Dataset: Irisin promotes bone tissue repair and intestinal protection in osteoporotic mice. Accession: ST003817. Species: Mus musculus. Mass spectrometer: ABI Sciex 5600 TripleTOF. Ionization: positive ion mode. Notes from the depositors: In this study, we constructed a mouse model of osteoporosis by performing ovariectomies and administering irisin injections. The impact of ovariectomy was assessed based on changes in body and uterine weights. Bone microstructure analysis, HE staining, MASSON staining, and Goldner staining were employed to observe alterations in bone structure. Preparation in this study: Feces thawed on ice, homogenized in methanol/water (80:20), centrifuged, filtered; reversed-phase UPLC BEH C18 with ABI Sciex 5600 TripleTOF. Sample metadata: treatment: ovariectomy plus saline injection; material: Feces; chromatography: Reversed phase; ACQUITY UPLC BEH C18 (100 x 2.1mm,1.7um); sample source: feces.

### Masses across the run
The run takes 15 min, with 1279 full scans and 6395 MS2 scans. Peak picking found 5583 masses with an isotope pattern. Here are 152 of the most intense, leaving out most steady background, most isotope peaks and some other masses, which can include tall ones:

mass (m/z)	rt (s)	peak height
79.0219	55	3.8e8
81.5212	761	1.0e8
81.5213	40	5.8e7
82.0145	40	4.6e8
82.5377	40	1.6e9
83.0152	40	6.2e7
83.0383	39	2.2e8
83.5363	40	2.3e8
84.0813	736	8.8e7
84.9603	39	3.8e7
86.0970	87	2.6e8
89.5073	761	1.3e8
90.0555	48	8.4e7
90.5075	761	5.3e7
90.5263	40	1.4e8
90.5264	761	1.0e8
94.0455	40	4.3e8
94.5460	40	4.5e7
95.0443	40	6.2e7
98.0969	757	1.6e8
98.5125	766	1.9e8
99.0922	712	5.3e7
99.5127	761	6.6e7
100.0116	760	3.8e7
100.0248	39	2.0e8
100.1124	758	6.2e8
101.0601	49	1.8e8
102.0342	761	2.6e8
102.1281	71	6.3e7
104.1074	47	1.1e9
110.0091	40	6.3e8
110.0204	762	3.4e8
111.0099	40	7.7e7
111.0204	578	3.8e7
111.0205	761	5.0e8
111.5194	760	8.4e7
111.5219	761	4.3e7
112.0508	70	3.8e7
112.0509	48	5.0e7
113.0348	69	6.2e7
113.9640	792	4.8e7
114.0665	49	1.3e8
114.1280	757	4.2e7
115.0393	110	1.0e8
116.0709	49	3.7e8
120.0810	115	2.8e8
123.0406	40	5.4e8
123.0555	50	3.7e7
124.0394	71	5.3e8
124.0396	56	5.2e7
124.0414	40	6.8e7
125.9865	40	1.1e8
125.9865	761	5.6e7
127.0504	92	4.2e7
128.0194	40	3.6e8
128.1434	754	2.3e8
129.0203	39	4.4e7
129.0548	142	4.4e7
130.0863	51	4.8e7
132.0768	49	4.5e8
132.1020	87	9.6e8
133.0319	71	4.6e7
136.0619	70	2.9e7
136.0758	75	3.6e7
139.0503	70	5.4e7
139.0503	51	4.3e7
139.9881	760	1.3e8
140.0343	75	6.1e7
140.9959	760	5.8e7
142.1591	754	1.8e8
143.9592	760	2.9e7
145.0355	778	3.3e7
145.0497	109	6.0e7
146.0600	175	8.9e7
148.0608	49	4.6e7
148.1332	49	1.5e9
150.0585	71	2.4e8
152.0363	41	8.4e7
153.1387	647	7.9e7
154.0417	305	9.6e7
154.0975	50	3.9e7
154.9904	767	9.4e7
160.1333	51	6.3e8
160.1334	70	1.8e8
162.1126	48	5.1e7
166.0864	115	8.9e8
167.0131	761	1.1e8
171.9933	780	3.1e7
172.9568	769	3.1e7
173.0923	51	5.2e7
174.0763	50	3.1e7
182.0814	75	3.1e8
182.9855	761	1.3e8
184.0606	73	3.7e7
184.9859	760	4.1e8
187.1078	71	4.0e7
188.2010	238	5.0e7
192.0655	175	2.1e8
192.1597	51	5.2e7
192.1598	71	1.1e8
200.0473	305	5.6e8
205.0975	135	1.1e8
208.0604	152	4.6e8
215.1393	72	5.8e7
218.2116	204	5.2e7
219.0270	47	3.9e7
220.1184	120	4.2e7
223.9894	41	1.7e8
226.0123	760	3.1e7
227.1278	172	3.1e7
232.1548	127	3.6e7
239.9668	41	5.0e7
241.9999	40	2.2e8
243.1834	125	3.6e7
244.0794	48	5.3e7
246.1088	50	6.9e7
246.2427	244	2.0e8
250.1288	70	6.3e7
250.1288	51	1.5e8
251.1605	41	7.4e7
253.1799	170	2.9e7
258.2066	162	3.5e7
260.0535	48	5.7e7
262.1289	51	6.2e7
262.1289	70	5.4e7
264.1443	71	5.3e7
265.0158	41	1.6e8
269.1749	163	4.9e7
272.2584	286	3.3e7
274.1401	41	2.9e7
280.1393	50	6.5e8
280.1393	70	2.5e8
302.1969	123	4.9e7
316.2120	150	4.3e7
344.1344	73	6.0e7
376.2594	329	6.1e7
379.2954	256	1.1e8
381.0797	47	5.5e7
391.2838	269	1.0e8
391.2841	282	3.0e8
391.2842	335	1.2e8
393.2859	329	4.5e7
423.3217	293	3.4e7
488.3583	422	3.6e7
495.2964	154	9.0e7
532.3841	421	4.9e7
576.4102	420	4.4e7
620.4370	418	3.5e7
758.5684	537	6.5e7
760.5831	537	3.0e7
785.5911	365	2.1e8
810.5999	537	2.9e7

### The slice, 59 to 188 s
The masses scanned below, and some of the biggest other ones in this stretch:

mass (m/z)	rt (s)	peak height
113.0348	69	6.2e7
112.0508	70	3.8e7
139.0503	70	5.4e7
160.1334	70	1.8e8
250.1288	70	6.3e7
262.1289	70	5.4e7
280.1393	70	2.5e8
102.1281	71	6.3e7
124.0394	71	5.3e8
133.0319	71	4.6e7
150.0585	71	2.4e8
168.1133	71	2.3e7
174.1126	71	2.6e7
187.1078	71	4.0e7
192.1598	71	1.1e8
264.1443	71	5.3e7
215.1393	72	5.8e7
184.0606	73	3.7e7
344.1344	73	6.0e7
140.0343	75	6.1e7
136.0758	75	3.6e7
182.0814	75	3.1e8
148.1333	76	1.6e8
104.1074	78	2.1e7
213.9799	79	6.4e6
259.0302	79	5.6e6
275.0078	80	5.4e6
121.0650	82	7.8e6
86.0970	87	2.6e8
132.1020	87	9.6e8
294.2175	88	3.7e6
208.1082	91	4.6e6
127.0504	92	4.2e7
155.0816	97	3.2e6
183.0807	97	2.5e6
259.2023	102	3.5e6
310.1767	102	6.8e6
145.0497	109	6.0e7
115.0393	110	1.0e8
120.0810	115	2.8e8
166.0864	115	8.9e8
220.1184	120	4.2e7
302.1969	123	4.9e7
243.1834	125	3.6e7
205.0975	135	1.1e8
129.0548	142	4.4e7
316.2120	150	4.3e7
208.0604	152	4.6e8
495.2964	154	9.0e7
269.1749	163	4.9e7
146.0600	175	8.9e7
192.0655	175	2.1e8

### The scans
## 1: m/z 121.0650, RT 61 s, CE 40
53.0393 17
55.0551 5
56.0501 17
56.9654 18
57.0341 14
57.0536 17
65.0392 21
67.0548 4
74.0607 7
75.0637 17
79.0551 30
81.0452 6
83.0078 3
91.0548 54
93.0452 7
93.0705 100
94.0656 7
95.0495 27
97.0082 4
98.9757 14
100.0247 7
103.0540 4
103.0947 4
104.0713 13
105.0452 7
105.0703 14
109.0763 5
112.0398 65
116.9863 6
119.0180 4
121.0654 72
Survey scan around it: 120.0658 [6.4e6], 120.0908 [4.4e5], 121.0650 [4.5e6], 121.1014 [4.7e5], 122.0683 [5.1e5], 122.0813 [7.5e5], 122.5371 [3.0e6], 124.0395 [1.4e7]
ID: Ion formula C8H9O+; adduct and structure open.

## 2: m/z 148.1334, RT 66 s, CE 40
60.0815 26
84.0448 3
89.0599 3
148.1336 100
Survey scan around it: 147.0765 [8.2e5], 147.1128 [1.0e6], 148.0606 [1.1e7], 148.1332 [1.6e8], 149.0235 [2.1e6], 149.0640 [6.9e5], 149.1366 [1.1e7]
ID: Ion formula C7H18NO2+; adduct and structure open. Likely class: Organonitrogen compounds.
Candidates for C7H18NO2 [M]+, with the chance of each: 2-(2-hydroxyethoxy)ethyl-trimethylazanium, C[N+](C)(C)CCOCCO 14% | CC(O)C(O)C[N+](C)(C)C (in silico) 8% | 2,4-dihydroxybutyl(trimethyl)azanium, C[N+](C)(C)CC(O)CCO 5% | not listed 73%

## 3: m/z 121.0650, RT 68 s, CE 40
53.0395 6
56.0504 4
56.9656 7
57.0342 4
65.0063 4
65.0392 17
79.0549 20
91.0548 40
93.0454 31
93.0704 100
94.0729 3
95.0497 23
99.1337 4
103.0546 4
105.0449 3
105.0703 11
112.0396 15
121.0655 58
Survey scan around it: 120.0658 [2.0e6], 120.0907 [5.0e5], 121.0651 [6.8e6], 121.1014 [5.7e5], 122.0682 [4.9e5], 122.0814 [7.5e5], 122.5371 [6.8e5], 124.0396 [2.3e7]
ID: Ion formula C8H9O+; adduct and structure open.

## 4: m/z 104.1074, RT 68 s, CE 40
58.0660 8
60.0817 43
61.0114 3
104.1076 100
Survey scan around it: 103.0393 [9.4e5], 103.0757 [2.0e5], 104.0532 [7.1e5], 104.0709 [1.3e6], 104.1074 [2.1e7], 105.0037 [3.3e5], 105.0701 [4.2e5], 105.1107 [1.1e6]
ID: Peaks explained: 60.0817 C3H10N+, 58.0660 C3H8N+. [M]+ of C5H14NO: Choline, C[N+](C)(C)CCO. Likely class: Organonitrogen compounds.
Candidates for C5H14NO [M]+, with the chance of each: Choline, C[N+](C)(C)CCO 93% | not listed 7%

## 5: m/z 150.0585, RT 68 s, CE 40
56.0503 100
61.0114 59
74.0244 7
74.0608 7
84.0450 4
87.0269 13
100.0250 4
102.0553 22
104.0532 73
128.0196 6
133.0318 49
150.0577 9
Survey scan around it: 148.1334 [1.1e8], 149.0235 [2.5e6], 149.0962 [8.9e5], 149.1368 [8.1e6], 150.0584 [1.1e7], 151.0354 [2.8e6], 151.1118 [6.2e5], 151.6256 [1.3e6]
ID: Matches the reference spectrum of Methionine. Formula C5H11NO2S, ion [M+H]+, structure NC(CCSC)C(=O)O. Class: Carboxylic acids and derivatives.

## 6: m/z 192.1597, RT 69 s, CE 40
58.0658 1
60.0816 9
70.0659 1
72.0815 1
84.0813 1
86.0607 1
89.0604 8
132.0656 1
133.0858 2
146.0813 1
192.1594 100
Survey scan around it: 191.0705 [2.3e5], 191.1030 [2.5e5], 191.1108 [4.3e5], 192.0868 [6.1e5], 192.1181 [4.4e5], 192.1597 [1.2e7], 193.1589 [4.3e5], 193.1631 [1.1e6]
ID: Assigned product ions: 89.0604 C4H9O2+, 60.0816 C3H10N+. Ion formula C9H22NO3+; adduct and structure open.

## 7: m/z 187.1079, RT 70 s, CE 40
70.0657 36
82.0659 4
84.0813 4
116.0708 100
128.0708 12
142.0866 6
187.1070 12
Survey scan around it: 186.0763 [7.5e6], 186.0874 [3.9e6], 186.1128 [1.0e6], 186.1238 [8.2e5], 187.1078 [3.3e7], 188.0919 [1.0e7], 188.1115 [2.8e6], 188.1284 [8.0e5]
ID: [M+H]+ of C8H14N2O3; probably Alanyl-proline, CC(N)C(=O)N1CCCC1C(=O)O or a near isomer. Likely class: Carboxylic acids and derivatives.

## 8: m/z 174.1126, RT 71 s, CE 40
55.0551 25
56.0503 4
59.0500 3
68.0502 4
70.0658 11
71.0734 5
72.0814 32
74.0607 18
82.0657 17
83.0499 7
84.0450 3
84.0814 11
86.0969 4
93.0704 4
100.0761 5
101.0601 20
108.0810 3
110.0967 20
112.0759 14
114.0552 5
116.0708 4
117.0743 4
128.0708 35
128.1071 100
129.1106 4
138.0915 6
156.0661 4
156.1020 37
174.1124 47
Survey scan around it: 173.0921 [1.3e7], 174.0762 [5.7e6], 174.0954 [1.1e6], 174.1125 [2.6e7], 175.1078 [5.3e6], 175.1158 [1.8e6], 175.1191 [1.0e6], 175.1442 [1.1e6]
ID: Ion C8H16NO3+, likely [M+H]+ of C8H15NO3; structure open. Likely class: Carboxylic acids and derivatives. This scan alone may not settle the call.
Candidates for C8H15NO3 [M+H]+, with the chance of each: 3-methyl-2-(2-oxopropylamino)butanoic acid, CC(=O)CNC(C(=O)O)C(C)C 40% | 2,6,6-trimethylmorpholine-3-carboxylic acid, CC1OC(C)(C)CNC1C(=O)O 6% | CC(C=O)NC(C(=O)O)C(C)C 4% | not listed 50%

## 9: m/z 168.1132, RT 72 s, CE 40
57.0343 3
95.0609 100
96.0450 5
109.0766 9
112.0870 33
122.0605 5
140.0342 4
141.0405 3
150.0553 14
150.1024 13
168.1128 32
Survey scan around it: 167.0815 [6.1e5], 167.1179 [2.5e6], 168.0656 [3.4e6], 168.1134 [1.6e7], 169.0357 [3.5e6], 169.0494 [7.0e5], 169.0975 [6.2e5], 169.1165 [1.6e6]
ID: [M+H]+ of C8H13N3O; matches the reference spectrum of CCC(=O)NCCc1c[nH]cn1.

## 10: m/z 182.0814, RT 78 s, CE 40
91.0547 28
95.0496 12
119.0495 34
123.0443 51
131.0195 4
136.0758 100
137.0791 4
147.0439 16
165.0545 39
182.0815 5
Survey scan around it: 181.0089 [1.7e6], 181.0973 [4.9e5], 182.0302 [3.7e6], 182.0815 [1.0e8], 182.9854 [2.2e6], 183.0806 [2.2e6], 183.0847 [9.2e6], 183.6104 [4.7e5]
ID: Ion formula C9H12NO3+; adduct and structure open. Likely class: Carboxylic acids and derivatives.

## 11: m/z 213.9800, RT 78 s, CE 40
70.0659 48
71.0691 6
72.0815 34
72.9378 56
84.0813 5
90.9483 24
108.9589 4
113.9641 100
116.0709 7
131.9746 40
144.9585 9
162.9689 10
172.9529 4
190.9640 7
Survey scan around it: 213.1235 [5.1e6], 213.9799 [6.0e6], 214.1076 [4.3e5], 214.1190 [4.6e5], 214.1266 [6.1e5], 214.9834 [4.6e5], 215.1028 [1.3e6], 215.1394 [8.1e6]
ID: Likely inorganic or metal-containing ion.

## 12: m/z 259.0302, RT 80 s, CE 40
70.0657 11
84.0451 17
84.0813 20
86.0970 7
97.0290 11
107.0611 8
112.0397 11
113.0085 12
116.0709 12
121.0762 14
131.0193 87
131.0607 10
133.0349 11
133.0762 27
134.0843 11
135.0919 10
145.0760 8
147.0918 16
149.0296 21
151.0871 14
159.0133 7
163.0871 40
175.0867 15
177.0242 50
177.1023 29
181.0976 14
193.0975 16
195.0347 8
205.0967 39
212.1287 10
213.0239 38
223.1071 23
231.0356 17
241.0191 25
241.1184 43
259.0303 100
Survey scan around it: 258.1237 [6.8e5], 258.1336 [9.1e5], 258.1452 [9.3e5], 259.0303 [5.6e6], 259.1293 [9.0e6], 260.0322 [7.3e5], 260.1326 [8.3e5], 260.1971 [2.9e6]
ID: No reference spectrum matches. No confident formula. The spectrum may be mixed.

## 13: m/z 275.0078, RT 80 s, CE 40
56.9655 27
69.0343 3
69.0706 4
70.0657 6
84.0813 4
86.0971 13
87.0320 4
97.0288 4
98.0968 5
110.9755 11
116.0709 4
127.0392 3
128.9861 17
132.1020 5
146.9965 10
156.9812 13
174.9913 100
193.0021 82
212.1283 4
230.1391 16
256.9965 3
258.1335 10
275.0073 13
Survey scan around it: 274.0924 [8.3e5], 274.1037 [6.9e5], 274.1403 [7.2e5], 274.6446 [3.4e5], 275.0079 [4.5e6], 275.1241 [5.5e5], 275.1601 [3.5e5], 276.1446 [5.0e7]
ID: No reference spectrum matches. No confident formula. Small ions: 70.0657 C4H8N+.

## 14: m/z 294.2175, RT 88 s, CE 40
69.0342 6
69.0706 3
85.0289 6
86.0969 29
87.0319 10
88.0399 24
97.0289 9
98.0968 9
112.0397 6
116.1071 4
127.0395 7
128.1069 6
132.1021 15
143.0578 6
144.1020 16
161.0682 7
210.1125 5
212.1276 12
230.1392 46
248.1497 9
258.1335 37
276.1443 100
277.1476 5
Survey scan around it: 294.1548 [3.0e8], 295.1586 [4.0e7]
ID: Peaks explained: 144.1020 C7H14NO2+, 132.1021 C6H14NO2+, 98.0968 C6H12N+, 97.0289 C5H5O2+, 88.0399 C3H6NO2+, 86.0969 C5H12N+. Tentative composition C16H28N3O2+. Much of the strong signal is not assigned to this ion. The spectrum may be mixed.

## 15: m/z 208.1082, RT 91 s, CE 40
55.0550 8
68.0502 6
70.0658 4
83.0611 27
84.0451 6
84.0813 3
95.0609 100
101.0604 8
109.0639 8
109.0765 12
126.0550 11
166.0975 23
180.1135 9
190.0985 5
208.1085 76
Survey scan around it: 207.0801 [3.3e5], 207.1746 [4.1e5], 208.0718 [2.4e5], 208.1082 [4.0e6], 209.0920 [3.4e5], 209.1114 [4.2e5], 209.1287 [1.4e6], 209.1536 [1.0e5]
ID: Ion C10H14N3O2+, likely [M+H]+ of C10H13N3O2; structure open.

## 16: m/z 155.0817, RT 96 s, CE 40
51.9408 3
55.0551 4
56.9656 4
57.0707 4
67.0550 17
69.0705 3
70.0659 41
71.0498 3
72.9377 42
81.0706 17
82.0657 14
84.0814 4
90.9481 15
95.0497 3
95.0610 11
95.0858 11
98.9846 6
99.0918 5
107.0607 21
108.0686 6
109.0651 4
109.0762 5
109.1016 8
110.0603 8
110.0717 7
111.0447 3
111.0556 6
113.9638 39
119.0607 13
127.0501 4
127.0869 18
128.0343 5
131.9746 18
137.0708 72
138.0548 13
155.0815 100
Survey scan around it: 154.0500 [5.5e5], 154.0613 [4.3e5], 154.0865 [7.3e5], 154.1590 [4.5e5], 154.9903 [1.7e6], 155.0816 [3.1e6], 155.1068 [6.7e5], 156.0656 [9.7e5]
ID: Ion C7H11N2O2+, likely [M+H]+ of C7H10N2O2; structure open. The spectrum may be mixed.

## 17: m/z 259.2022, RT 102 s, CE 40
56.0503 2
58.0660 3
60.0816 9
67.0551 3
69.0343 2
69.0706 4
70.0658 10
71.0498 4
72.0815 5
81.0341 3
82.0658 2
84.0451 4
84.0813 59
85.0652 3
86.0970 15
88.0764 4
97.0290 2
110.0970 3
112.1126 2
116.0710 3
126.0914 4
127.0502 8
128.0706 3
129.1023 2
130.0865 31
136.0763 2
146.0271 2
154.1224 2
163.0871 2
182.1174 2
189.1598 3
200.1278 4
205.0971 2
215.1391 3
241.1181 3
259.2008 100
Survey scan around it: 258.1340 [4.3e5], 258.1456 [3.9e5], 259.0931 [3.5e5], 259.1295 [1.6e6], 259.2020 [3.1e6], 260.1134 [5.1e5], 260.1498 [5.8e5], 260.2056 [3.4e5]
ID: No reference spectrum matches. Formula candidates: C13H27N2O3+, score 0.61. The first would be C13H26N2O3 as [M+H]+. If C13H27N2O3+: assigned ions: 130.0865 C6H12NO2+, 86.0970 C5H12N+, 84.0813 C5H10N+, 70.0658 C4H8N+.

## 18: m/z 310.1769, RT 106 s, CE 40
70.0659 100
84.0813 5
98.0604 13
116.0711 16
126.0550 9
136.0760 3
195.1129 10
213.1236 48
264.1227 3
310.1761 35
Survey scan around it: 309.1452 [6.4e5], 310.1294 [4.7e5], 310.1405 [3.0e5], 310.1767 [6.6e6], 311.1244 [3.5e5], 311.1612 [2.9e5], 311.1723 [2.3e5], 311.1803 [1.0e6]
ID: [M+H]+ of C15H23N3O4; probably Pro-Pro-Pro, O=C(O)C1CCCN1C(=O)C1CCCN1C(=O)C1CCCN1 or a near isomer. Likely class: Polypeptides.

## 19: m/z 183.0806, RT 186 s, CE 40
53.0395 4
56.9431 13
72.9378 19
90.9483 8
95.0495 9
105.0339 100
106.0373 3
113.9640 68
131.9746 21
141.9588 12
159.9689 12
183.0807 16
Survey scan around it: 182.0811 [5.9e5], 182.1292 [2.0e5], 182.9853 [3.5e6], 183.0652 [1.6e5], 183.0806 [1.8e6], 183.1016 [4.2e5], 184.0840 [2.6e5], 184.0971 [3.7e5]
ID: [M+H]+ of C13H10O: Benzophenone, O=C(c1ccccc1)c1ccccc1. Much of the strong signal is not assigned to this ion. The spectrum may be mixed.

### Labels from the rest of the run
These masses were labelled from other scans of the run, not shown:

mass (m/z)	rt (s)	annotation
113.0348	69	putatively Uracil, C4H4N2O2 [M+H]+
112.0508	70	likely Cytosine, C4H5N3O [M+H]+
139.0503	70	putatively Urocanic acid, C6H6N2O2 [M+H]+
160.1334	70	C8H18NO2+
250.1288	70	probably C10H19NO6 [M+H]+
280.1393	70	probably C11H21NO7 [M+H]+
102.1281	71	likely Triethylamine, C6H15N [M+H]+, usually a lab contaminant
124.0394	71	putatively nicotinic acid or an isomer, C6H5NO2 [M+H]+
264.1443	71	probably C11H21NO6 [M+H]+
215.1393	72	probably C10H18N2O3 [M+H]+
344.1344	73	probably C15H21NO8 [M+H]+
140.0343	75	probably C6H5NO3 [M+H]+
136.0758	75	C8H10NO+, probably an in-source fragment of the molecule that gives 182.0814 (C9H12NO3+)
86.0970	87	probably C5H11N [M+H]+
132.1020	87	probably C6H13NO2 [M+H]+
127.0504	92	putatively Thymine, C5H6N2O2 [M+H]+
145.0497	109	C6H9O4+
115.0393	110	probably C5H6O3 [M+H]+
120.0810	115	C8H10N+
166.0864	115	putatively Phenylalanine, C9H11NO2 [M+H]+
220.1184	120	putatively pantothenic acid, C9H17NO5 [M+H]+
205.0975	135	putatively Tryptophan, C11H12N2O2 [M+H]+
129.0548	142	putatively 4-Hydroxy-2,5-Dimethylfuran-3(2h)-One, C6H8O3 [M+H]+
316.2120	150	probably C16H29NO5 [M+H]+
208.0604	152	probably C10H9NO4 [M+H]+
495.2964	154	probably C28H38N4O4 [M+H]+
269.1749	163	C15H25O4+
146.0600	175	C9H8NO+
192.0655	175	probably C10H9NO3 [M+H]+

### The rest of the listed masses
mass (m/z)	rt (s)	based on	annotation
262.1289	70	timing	probably [M+H-H2O]+ of the molecule that gives 280.1393 (C11H21NO7)
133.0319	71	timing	probably [M+H-NH3]+ of the molecule that gives 150.0585 (putatively Methionine)
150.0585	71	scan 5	putatively Methionine, C5H11NO2S [M+H]+
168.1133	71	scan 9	putatively CCC(=O)NCCc1c[nH]cn1, C8H13N3O [M+H]+
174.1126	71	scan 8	probably C8H15NO3 [M+H]+
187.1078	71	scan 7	likely Alanyl-proline or an isomer, C8H14N2O3 [M+H]+
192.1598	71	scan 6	C9H22NO3+, in a PEG-type series, so probably a contaminant
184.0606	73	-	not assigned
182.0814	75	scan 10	C9H12NO3+
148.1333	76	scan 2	C7H18NO2+
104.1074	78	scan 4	Choline, C5H14NO [M]+
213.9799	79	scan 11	probably an inorganic or metal-containing ion
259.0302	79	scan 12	not assigned
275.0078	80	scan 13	not assigned
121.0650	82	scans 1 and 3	C8H9O+
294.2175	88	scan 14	tentatively C16H28N3O2+ (the spectrum may be mixed)
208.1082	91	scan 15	probably C10H13N3O2 [M+H]+
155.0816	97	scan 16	probably C7H10N2O2 [M+H]+ (the spectrum may be mixed)
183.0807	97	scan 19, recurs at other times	likely Benzophenone, C13H10O [M+H]+ (the spectrum may be mixed), usually a lab contaminant (perhaps background, or a peak's tail)
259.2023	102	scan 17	not assigned
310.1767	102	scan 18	likely Pro-Pro-Pro or an isomer, C15H23N3O4 [M+H]+
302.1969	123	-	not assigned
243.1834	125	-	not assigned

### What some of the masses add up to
- At 70 s, 2 masses probably come from one molecule, C11H21NO7: 280.1393 [M+H]+ and 262.1289 [M+H-H2O]+.
- At 71 s, 2 masses probably come from one molecule, putatively Methionine (C5H11NO2S): 150.0585 [M+H]+ and 133.0319 [M+H-NH3]+.